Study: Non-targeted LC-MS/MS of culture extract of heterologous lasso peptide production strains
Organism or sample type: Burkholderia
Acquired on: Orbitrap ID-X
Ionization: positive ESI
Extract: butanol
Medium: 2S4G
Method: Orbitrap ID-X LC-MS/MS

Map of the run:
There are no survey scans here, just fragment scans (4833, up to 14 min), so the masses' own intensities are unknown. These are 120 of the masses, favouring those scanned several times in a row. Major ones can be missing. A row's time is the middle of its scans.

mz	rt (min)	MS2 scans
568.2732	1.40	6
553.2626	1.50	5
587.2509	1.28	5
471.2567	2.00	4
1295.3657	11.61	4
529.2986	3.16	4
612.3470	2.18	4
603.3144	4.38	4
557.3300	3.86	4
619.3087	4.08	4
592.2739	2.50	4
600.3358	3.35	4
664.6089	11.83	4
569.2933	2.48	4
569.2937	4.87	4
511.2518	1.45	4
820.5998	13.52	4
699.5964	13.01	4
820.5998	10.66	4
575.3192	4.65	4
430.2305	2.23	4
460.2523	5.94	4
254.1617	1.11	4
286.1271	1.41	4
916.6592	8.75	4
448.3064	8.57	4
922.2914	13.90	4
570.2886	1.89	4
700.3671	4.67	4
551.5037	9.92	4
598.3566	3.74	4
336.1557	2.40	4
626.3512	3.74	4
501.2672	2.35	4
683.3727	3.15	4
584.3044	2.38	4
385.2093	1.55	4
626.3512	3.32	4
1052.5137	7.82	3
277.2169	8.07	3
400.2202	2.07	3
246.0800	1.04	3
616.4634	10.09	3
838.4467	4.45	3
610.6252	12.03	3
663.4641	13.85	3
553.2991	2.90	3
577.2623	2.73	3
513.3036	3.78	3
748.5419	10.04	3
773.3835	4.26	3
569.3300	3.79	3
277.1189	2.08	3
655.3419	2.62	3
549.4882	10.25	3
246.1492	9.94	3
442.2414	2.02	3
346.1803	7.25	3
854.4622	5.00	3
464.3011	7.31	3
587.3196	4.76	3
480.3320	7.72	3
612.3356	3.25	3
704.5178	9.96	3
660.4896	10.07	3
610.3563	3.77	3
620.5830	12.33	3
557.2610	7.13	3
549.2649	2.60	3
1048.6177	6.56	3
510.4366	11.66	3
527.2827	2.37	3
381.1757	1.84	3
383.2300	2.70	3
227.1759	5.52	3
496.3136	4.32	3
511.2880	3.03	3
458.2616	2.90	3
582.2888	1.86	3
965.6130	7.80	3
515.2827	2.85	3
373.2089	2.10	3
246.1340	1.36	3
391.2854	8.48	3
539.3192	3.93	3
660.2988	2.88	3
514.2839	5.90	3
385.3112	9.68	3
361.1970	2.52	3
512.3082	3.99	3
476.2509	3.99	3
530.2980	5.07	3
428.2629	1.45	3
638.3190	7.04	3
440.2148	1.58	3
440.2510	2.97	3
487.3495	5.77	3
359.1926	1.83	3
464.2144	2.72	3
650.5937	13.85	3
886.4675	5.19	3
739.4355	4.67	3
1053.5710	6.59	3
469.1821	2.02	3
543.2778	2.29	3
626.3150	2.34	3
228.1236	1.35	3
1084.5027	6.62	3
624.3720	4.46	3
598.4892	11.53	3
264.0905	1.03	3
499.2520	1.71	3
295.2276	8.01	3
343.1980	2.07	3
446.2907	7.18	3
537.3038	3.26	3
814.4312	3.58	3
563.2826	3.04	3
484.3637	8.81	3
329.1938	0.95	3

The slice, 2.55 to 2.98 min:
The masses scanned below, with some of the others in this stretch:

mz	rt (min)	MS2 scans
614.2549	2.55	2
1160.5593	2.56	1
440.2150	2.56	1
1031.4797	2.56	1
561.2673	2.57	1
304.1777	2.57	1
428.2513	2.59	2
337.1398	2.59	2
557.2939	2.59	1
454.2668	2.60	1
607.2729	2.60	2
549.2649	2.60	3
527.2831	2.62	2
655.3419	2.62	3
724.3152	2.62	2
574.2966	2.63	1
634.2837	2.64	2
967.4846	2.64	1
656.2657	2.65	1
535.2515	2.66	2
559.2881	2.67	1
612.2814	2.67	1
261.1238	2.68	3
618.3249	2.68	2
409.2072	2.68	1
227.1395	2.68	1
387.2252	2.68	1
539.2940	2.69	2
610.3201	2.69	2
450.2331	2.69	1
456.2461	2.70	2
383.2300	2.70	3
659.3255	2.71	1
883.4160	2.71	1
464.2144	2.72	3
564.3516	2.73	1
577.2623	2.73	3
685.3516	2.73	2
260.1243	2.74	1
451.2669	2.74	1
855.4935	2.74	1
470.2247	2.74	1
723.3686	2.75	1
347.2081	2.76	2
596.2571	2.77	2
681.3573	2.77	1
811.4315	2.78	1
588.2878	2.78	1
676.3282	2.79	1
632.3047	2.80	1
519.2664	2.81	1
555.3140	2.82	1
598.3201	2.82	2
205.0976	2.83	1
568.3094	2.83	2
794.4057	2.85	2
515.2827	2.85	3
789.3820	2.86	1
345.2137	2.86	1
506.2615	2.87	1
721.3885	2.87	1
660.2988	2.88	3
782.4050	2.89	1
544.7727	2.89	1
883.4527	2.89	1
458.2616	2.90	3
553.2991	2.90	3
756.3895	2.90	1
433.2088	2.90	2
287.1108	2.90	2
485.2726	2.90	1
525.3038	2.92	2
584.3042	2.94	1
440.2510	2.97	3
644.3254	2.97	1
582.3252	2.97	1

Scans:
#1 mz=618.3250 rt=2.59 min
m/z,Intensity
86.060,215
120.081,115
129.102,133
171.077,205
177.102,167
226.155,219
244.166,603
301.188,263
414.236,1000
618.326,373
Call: [M+H]+ of C29H43N7O8; probably NCCCCC(NC(=O)C1CCCN1C(=O)CNC(=O)C1CC(O)CN1C(=O)C(Cc1ccccc1)NC(=O)CN)C(=O)O or a near isomer.
Assigned peaks: 618.326 C29H44N7O8+ (precursor); 301.188 C13H25N4O4+; 244.166 C11H22N3O3+; 226.155 C11H20N3O2+; 177.102 C10H13N2O+; 171.077 C7H11N2O3+; 129.102 C6H13N2O+; 120.081 C8H10N+; 86.060 C4H8NO+

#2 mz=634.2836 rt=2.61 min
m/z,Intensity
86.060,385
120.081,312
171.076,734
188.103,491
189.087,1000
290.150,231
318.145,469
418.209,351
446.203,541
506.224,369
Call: Likely formula C28H39N7O10 ([M+H]+, ion C28H40N7O10+).
Assigned peaks: 506.224 C23H32N5O8+; 290.150 C15H20N3O3+; 189.087 C7H13N2O4+; 188.103 C7H14N3O3+; 171.076 C7H11N2O3+; 120.081 C8H10N+; 86.060 C4H8NO+

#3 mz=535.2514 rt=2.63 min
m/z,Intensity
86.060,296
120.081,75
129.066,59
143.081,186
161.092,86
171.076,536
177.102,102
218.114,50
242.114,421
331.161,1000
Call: Likely formula C24H34N6O8 ([M+H]+, ion C24H35N6O8+). Likely class: Carboxylic acids and derivatives.
Ranked candidates for C24H34N6O8 [M+H]+: CC(NC(=O)C(C)NC(=O)CNC(=O)C1CC(O)CN1C(=O)C(Cc1ccccc1)NC(=O)CN)C(=O)O (in silico): 0.19; something else: 0.81
Assigned peaks: 331.161 C13H23N4O6+; 242.114 C10H16N3O4+; 218.114 C8H16N3O4+; 177.102 C10H13N2O+; 171.076 C7H11N2O3+; 161.092 C6H13N2O3+; 143.081 C6H11N2O2+; 129.066 C5H9N2O2+; 120.081 C8H10N+; 86.060 C4H8NO+

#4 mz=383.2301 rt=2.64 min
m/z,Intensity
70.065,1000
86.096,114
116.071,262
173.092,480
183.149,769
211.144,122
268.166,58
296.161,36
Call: Likely formula C18H30N4O5 ([M+H]+, ion C18H31N4O5+).
Ranked candidates for C18H30N4O5 [M+H]+: CCC(C)C(NC(=O)C1CCCN1)C(=O)NCC(=O)N1CCCC1C(=O)O (in silico): 0.07; CC(C)CC(NC(=O)C1CCCN1)C(=O)NCC(=O)N1CCCC1C(=O)O (in silico): 0.06; something else: 0.87
Assigned peaks: 268.166 C13H22N3O3+; 211.144 C11H19N2O2+; 183.149 C10H19N2O+; 173.092 C7H13N2O3+; 116.071 C5H10NO2+; 86.096 C5H12N+; 70.065 C4H8N+

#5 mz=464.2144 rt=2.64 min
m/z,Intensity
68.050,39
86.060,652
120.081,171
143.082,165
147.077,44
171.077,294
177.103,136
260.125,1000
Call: Likely formula C21H29N5O7 ([M+H]+, ion C21H30N5O7+).
Ranked candidates for C21H29N5O7 [M+H]+: CC(NC(=O)CNC(=O)C1CC(O)CN1C(=O)C(Cc1ccccc1)NC(=O)CN)C(=O)O (in silico): 0.22; something else: 0.78
Assigned peaks: 260.125 C10H18N3O5+; 177.103 C10H13N2O+; 171.077 C7H11N2O3+; 147.077 C5H11N2O3+; 143.082 C6H11N2O2+; 120.081 C8H10N+; 86.060 C4H8NO+

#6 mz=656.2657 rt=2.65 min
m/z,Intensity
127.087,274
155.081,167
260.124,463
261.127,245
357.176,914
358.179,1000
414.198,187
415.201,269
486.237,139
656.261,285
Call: Elutes with scan 2, and together they fit one molecule, C28H39N7O10, as [M+H]+ there and [M+Na]+ here. The ion is then C28H39N7NaO10+.
Assigned peaks: 656.261 C28H39N7NaO10+ (precursor); 414.198 C17H28N5O7+; 261.127 C19H17O+; 155.081 C7H11N2O2+; 127.087 C6H11N2O+

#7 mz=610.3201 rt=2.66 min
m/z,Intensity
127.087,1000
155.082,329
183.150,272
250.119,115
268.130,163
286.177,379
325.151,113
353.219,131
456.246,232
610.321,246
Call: Tentative composition C27H44N7O9+.
Assigned peaks: 610.321 C27H44N7O9+ (precursor); 456.246 C20H34N5O7+; 353.219 C17H29N4O4+; 325.151 C14H21N4O5+; 250.119 C12H16N3O3+; 183.150 C10H19N2O+; 155.082 C7H11N2O2+; 127.087 C6H11N2O+

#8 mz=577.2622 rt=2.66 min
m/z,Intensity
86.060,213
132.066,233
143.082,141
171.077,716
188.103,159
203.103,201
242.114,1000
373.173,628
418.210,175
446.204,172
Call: Likely formula C26H36N6O9 ([M+H]+, ion C26H37N6O9+).
Assigned peaks: 446.204 C21H28N5O6+; 418.210 C20H28N5O5+; 373.173 C15H25N4O7+; 242.114 C10H16N3O4+; 203.103 C8H15N2O4+; 188.103 C7H14N3O3+; 171.077 C7H11N2O3+; 143.082 C6H11N2O2+; 132.066 C5H10NO3+; 86.060 C4H8NO+

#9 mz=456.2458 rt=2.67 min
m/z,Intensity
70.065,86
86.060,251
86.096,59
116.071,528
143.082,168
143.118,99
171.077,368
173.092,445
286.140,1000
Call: Likely formula C20H33N5O7 ([M+H]+, ion C20H34N5O7+).
Assigned peaks: 286.140 C12H20N3O5+; 173.092 C7H13N2O3+; 171.077 C7H11N2O3+; 143.118 C7H15N2O+; 143.082 C6H11N2O2+; 116.071 C5H10NO2+; 86.096 C5H12N+; 86.060 C4H8NO+; 70.065 C4H8N+

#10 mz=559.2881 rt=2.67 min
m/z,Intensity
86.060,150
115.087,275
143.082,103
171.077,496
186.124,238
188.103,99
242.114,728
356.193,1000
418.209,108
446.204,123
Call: Tentative composition C27H39N6O7+.
Ranked candidates for C27H38N6O7 [M+H]+: CC(C)CC1NC(=O)CNC(=O)C(Cc2ccccc2)NC(=O)C(C)NC(=O)CNC(=O)C2CC(O)CN2C1=O (in silico): 0.04; CC(C)CC1NC(=O)C(Cc2ccccc2)NC(=O)CNC(=O)C(C)NC(=O)CNC(=O)C2CC(O)CN2C1=O (in silico): 0.03; CC1NC(=O)CNC(=O)C2CC(O)CN2C(=O)C(C(C)C)NC(=O)C(Cc2ccccc2)NC(=O)C(C)NC1=O (in silico): 0.03; something else: 0.90
Assigned peaks: 446.204 C21H28N5O6+; 418.209 C20H28N5O5+; 356.193 C15H26N5O5+; 242.114 C10H16N3O4+; 188.103 C7H14N3O3+; 186.124 C8H16N3O2+; 171.077 C7H11N2O3+; 143.082 C6H11N2O2+; 115.087 C5H11N2O+; 86.060 C4H8NO+

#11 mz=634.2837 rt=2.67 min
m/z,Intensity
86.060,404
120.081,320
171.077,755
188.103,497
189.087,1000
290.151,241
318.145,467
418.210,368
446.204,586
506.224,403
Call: Likely formula C28H39N7O10 ([M+H]+, ion C28H40N7O10+).
Assigned peaks: 506.224 C23H32N5O8+; 418.210 C20H28N5O5+; 290.151 C15H20N3O3+; 189.087 C7H13N2O4+; 188.103 C7H14N3O3+; 171.077 C7H11N2O3+; 120.081 C8H10N+; 86.060 C4H8NO+

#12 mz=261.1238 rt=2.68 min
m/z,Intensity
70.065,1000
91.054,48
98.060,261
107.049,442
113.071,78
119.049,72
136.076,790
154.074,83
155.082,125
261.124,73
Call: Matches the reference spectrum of cyclo(tyrosyl-prolyl). Formula C14H16N2O3, ion [M+H]+, structure O=C1C(Cc2ccc(O)cc2)N=C(O)C2CCCN12.
Assigned peaks: 261.124 C14H17N2O3+ (precursor); 155.082 C7H11N2O2+; 136.076 C8H10NO+ tyrosine immonium; 119.049 C8H7O+; 113.071 C5H9N2O+; 107.049 C7H7O+ hydroxybenzyl; 98.060 C5H8NO+; 70.065 C4H8N+ pyrrolinium (proline/pyrrolidine immonium)

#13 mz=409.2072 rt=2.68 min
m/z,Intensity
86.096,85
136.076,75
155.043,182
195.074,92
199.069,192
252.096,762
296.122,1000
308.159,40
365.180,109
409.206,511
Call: Likely formula C17H30N4O6 ([M+Na]+, ion C17H30N4NaO6+). Likely class: Polypeptides. Another ion of the same compound would help confirm this.
Assigned peaks: 409.206 C17H30N4NaO6+ (precursor); 365.180 C15H26N4NaO5+ (C2H4O lost); 296.122 C11H19N3NaO5+; 252.096 C9H15N3NaO4+; 199.069 C6H12N2NaO4+; 195.074 C7H12N2NaO3+; 155.043 C4H8N2NaO3+; 136.076 C8H10NO+; 86.096 C5H12N+

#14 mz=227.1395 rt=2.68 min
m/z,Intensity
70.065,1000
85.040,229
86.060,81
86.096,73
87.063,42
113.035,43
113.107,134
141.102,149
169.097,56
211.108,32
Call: Likely formula C11H18N2O3 ([M+H]+, ion C11H19N2O3+). Likely class: Carboxylic acids and derivatives.
Assigned peaks: 169.097 C8H13N2O2+ (C3H6O lost); 141.102 C7H13N2O+ (C4H6O2 lost); 113.107 C6H13N2+; 113.035 C4H5N2O2+; 86.096 C5H12N+; 86.060 C4H8NO+; 85.040 C3H5N2O+; 70.065 C4H8N+

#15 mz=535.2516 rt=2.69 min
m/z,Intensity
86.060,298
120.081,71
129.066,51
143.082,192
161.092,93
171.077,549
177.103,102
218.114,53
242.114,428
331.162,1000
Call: Likely formula C24H34N6O8 ([M+H]+, ion C24H35N6O8+).
Ranked candidates for C24H34N6O8 [M+H]+: CC(NC(=O)C(C)NC(=O)CNC(=O)C1CC(O)CN1C(=O)C(Cc1ccccc1)NC(=O)CN)C(=O)O (in silico): 0.19; something else: 0.81
Assigned peaks: 331.162 C13H23N4O6+; 242.114 C10H16N3O4+; 218.114 C8H16N3O4+; 177.103 C10H13N2O+; 171.077 C7H11N2O3+; 161.092 C6H13N2O3+; 143.082 C6H11N2O2+; 129.066 C5H9N2O2+; 120.081 C8H10N+; 86.060 C4H8NO+

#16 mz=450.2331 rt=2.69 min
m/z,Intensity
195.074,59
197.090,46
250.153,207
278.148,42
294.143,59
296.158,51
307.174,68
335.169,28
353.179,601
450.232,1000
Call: Likely formula C19H33N5O6 ([M+Na]+, ion C19H33N5NaO6+).
Assigned peaks: 450.232 C19H33N5NaO6+ (precursor); 353.179 C14H26N4NaO5+ (C5H7NO lost); 335.169 C14H24N4NaO4+; 307.174 C13H24N4NaO3+; 296.158 C12H23N3NaO4+; 294.143 C12H21N3NaO4+; 278.148 C12H21N3NaO3+; 250.153 C11H21N3NaO2+; 197.090 C7H14N2NaO3+; 195.074 C7H12N2NaO3+

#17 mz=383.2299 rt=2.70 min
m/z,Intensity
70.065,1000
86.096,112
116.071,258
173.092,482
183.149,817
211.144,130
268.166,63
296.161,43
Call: Likely formula C18H30N4O5 ([M+H]+, ion C18H31N4O5+).
Ranked candidates for C18H30N4O5 [M+H]+: CCC(C)C(NC(=O)C1CCCN1)C(=O)NCC(=O)N1CCCC1C(=O)O (in silico): 0.07; CC(C)CC(NC(=O)C1CCCN1)C(=O)NCC(=O)N1CCCC1C(=O)O (in silico): 0.06; something else: 0.87
Assigned peaks: 296.161 C14H22N3O4+ (C4H9NO lost); 268.166 C13H22N3O3+; 211.144 C11H19N2O2+; 183.149 C10H19N2O+; 173.092 C7H13N2O3+; 116.071 C5H10NO2+; 86.096 C5H12N+; 70.065 C4H8N+

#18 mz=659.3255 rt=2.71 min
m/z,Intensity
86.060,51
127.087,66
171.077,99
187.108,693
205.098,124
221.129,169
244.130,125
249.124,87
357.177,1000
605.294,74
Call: Low-mass fragments fit 171.077 C7H11N2O3+, 127.087 C6H11N2O+, 86.060 C4H8NO+. No confident formula. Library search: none.

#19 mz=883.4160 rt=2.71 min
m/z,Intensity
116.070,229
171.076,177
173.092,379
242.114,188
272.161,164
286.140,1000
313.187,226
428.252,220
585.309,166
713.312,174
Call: Tentative composition C49H55N8O8+.
Ranked candidates for C49H54N8O8 [M+H]+: Velpatasvir, COCC1CC(c2ncc(-c3ccc4c(c3)COc3cc5c(ccc6nc(C7CCC(C)N7C(=O)C(NC(=O)OC)C(C)C)[nH]c65)cc3-4)[nH]2)N(C(=O)C(NC(=O)OC)c2ccccc2)C1: 0.26; something else: 0.74
Assigned peaks: 242.114 C10H16N3O4+; 173.092 C7H13N2O3+; 171.076 C7H11N2O3+; 116.070 C5H10NO2+

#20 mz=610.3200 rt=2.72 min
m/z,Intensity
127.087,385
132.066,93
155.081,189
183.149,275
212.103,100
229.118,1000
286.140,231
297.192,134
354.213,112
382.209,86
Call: Likely formula C27H43N7O9 ([M+H]+, ion C27H44N7O9+). Likely class: Polypeptides.
Assigned peaks: 297.192 C14H25N4O3+; 229.118 C10H17N2O4+; 212.103 C9H14N3O3+; 183.149 C10H19N2O+; 155.081 C7H11N2O2+; 132.066 C5H10NO3+; 127.087 C6H11N2O+

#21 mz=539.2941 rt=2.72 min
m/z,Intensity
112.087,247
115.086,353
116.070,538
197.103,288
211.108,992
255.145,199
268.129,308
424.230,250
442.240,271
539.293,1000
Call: Likely formula C23H38N8O7 ([M+H]+, ion C23H39N8O7+). Likely class: Polypeptides.
Assigned peaks: 539.293 C23H39N8O7+ (precursor); 442.240 C18H32N7O6+ (C5H7NO lost); 424.230 C18H30N7O5+; 268.129 C12H18N3O4+; 255.145 C11H19N4O3+; 211.108 C10H15N2O3+; 197.103 C8H13N4O2+; 116.070 C5H10NO2+; 115.086 C5H11N2O+; 112.087 C5H10N3+

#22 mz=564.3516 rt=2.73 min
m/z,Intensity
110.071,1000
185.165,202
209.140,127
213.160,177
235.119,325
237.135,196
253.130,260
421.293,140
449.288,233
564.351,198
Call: Likely formula C27H45N7O6 ([M+H]+, ion C27H46N7O6+).
Assigned peaks: 564.351 C27H46N7O6+ (precursor); 449.288 C22H37N6O4+; 253.130 C11H17N4O3+; 237.135 C11H17N4O2+; 235.119 C11H15N4O2+; 213.160 C11H21N2O2+; 209.140 C10H17N4O+; 185.165 C10H21N2O+; 110.071 C5H8N3+

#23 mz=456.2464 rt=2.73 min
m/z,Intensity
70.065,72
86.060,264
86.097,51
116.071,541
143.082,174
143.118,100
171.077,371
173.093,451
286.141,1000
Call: Likely formula C20H33N5O7 ([M+H]+, ion C20H34N5O7+).
Assigned peaks: 286.141 C12H20N3O5+; 173.093 C7H13N2O3+; 171.077 C7H11N2O3+; 143.118 C7H15N2O+; 143.082 C6H11N2O2+; 116.071 C5H10NO2+; 86.097 C5H12N+; 86.060 C4H8NO+; 70.065 C4H8N+

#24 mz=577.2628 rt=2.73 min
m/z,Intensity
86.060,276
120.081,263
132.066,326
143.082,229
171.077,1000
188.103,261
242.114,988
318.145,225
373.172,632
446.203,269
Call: Likely formula C26H36N6O9 ([M+H]+, ion C26H37N6O9+).
Assigned peaks: 446.203 C21H28N5O6+; 373.172 C15H25N4O7+; 318.145 C16H20N3O4+; 242.114 C10H16N3O4+; 188.103 C7H14N3O3+; 171.077 C7H11N2O3+; 143.082 C6H11N2O2+; 132.066 C5H10NO3+; 120.081 C8H10N+; 86.060 C4H8NO+

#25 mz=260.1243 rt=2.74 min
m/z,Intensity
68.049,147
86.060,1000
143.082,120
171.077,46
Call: The ion is C10H18N3O5+.
Assigned peaks: 171.077 C7H11N2O3+ (C3H7NO2 lost); 143.082 C6H11N2O2+; 86.060 C4H8NO+; 68.049 C4H6N+

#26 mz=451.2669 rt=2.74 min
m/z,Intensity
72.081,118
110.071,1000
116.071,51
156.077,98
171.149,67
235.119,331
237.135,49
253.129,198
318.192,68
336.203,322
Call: Likely formula C21H34N6O5 ([M+H]+, ion C21H35N6O5+).
Ranked candidates for C21H34N6O5 [M+H]+: CC(C)C(N)C(=O)NC(C(=O)NC(Cc1cnc[nH]1)C(=O)N1CCCC1C(=O)O)C(C)C (in silico): 0.20; something else: 0.80
Assigned peaks: 336.203 C16H26N5O3+; 318.192 C16H24N5O2+; 253.129 C11H17N4O3+; 237.135 C11H17N4O2+; 235.119 C11H15N4O2+; 171.149 C9H19N2O+; 156.077 C6H10N3O2+; 116.071 C5H10NO2+; 110.071 C5H8N3+; 72.081 C4H10N+

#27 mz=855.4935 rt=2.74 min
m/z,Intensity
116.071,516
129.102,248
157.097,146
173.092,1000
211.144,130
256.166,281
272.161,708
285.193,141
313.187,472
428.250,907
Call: Elutes with scan 16, and the two masses fit one molecule, C19H33N5O6, as [M+Na]+ there and [2M+H]+ here. So this ion is probably C38H67N10O12+.
Assigned peaks: 285.193 C13H25N4O3+; 256.166 C12H22N3O3+; 211.144 C11H19N2O2+; 173.092 C7H13N2O3+; 157.097 C7H13N2O2+; 129.102 C6H13N2O+; 116.071 C5H10NO2+

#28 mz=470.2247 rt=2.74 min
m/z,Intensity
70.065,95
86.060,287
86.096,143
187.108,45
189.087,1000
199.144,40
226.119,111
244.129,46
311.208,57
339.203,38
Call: Low-mass fragments fit 86.096 C5H12N+, 86.060 C4H8NO+, 70.065 C4H8N+. No confident formula. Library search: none.

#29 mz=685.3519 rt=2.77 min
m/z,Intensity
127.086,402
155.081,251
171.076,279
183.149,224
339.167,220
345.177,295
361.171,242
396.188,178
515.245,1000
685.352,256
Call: Low-mass fragments fit 171.076 C7H11N2O3+. No confident formula. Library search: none.

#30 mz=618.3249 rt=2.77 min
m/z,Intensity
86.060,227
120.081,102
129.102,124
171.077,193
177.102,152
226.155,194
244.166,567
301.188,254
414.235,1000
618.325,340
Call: [M+H]+ of C29H43N7O8; probably NCCCCC(NC(=O)C1CCCN1C(=O)CNC(=O)C1CC(O)CN1C(=O)C(Cc1ccccc1)NC(=O)CN)C(=O)O or a near isomer.
Assigned peaks: 618.325 C29H44N7O8+ (precursor); 414.235 C18H32N5O6+; 301.188 C13H25N4O4+; 244.166 C11H22N3O3+; 226.155 C11H20N3O2+; 177.102 C10H13N2O+; 171.077 C7H11N2O3+; 129.102 C6H13N2O+; 120.081 C8H10N+; 86.060 C4H8NO+

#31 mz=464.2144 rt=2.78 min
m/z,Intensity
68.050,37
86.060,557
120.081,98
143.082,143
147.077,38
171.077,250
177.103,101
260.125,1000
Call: Likely formula C21H29N5O7 ([M+H]+, ion C21H30N5O7+). Likely class: Carboxylic acids and derivatives.
Ranked candidates for C21H29N5O7 [M+H]+: CC(NC(=O)CNC(=O)C1CC(O)CN1C(=O)C(Cc1ccccc1)NC(=O)CN)C(=O)O (in silico): 0.22; something else: 0.78
Assigned peaks: 260.125 C10H18N3O5+; 177.103 C10H13N2O+; 171.077 C7H11N2O3+; 143.082 C6H11N2O2+; 120.081 C8H10N+; 86.060 C4H8NO+

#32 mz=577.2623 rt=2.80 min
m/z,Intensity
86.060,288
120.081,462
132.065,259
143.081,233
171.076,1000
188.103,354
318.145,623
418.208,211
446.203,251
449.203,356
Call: Likely formula C26H36N6O9 ([M+H]+, ion C26H37N6O9+).
Assigned peaks: 449.203 C21H29N4O7+; 446.203 C21H28N5O6+; 318.145 C16H20N3O4+; 188.103 C7H14N3O3+; 171.076 C7H11N2O3+; 143.081 C6H11N2O2+; 132.065 C5H10NO3+; 120.081 C8H10N+; 86.060 C4H8NO+

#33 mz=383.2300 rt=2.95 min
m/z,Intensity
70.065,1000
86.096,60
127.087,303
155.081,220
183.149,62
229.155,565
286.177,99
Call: Likely formula C18H30N4O5 ([M+H]+, ion C18H31N4O5+).
Ranked candidates for C18H30N4O5 [M+H]+: CC(C)CC(NC(=O)C1CCCN1C(=O)C1CCCN1C(=O)CN)C(=O)O (in silico): 0.10; CCC(C)C(NC(=O)C1CCCN1C(=O)C1CCCN1C(=O)CN)C(=O)O (in silico): 0.06; something else: 0.84
Assigned peaks: 286.177 C13H24N3O4+ (C5H7NO lost); 229.155 C11H21N2O3+; 183.149 C10H19N2O+; 155.081 C7H11N2O2+; 127.087 C6H11N2O+; 86.096 C5H12N+; 70.065 C4H8N+

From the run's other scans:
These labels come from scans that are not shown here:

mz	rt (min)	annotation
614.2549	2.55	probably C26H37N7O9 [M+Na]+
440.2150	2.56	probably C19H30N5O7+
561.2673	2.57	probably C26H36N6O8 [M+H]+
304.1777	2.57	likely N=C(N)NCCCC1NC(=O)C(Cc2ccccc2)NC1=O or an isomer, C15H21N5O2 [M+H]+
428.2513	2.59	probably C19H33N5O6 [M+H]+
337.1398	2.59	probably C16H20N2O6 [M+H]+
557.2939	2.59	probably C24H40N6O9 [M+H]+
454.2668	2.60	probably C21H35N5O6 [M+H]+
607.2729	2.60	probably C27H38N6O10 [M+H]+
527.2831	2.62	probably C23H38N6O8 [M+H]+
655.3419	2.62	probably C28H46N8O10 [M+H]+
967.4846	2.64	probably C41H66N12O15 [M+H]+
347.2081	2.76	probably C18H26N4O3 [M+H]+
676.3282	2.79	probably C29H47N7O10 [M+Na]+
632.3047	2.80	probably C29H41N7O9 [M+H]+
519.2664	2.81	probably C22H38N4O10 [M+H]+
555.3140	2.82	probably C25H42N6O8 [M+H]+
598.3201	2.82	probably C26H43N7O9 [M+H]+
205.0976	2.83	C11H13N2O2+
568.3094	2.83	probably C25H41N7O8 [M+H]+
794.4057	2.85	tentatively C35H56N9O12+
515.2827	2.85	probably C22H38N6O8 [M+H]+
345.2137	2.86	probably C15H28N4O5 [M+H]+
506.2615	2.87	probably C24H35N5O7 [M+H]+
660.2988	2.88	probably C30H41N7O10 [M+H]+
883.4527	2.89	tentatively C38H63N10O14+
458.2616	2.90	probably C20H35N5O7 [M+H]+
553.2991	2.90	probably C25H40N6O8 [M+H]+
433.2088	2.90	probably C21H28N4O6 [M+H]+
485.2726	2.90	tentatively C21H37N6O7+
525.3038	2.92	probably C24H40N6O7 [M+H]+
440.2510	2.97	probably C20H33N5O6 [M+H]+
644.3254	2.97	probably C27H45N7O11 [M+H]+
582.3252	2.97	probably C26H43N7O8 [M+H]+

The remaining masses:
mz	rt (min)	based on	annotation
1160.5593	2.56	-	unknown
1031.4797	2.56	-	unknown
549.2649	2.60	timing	probably [M+Na]+ of the molecule that gives 527.2831 (C23H38N6O8)
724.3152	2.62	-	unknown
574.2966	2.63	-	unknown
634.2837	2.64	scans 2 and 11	probably C28H39N7O10 [M+H]+
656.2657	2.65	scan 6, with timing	probably [M+Na]+ of the molecule that gives 634.2837 (C28H39N7O10)
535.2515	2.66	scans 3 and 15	probably C24H34N6O8 [M+H]+
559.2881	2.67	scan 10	tentatively C27H39N6O7+
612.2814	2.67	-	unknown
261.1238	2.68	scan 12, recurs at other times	putatively cyclo(tyrosyl-prolyl), C14H16N2O3 [M+H]+ (perhaps background, or a peak's tail)
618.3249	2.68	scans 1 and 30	likely NCCCCC(NC(=O)C1CCCN1C(=O)CNC(=O)C1CC(O)CN1C(=O)C(Cc1ccccc1)NC(=O)CN)C(=O)O or an isomer, C29H43N7O8 [M+H]+
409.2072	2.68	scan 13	probably C17H30N4O6 [M+Na]+
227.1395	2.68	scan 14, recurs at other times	probably C11H18N2O3 [M+H]+ (perhaps background, or a peak's tail)
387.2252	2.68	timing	probably [M+H]+ of the molecule that gives 409.2072 (C17H30N4O6)
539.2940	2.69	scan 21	probably C23H38N8O7 [M+H]+
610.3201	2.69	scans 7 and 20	probably C27H43N7O9 [M+H]+
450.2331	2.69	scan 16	probably C19H33N5O6 [M+Na]+
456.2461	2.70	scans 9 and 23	probably C20H33N5O7 [M+H]+
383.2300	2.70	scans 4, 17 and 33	probably C18H30N4O5 [M+H]+
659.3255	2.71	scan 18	unknown
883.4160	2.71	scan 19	tentatively C49H55N8O8+
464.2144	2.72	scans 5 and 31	probably C21H29N5O7 [M+H]+
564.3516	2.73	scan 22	probably C27H45N7O6 [M+H]+
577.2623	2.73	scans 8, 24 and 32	probably C26H36N6O9 [M+H]+
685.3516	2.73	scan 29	unknown
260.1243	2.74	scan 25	C10H18N3O5+
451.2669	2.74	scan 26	probably C21H34N6O5 [M+H]+
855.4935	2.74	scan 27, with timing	probably [2M+H]+ of the molecule that gives 450.2331 (C19H33N5O6)
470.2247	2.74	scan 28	unknown
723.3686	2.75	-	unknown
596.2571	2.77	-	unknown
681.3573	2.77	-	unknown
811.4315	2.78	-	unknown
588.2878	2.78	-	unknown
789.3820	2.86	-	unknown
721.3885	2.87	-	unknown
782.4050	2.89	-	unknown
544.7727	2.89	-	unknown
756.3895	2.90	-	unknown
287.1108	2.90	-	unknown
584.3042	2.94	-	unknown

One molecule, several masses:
- At 2.62 min, 2 masses probably come from one molecule, C23H38N6O8: 527.2831 [M+H]+ and 549.2649 [M+Na]+.
- At 2.64 min, 2 masses probably come from one molecule, C28H39N7O10: 634.2837 [M+H]+ and 656.2657 [M+Na]+.
- At 2.68 min, 2 masses probably come from one molecule, C17H30N4O6: 409.2072 [M+Na]+ and 387.2252 [M+H]+.
- At 2.69 min, 2 masses probably come from one molecule, C19H33N5O6: 450.2331 [M+Na]+ and 855.4935 [2M+H]+.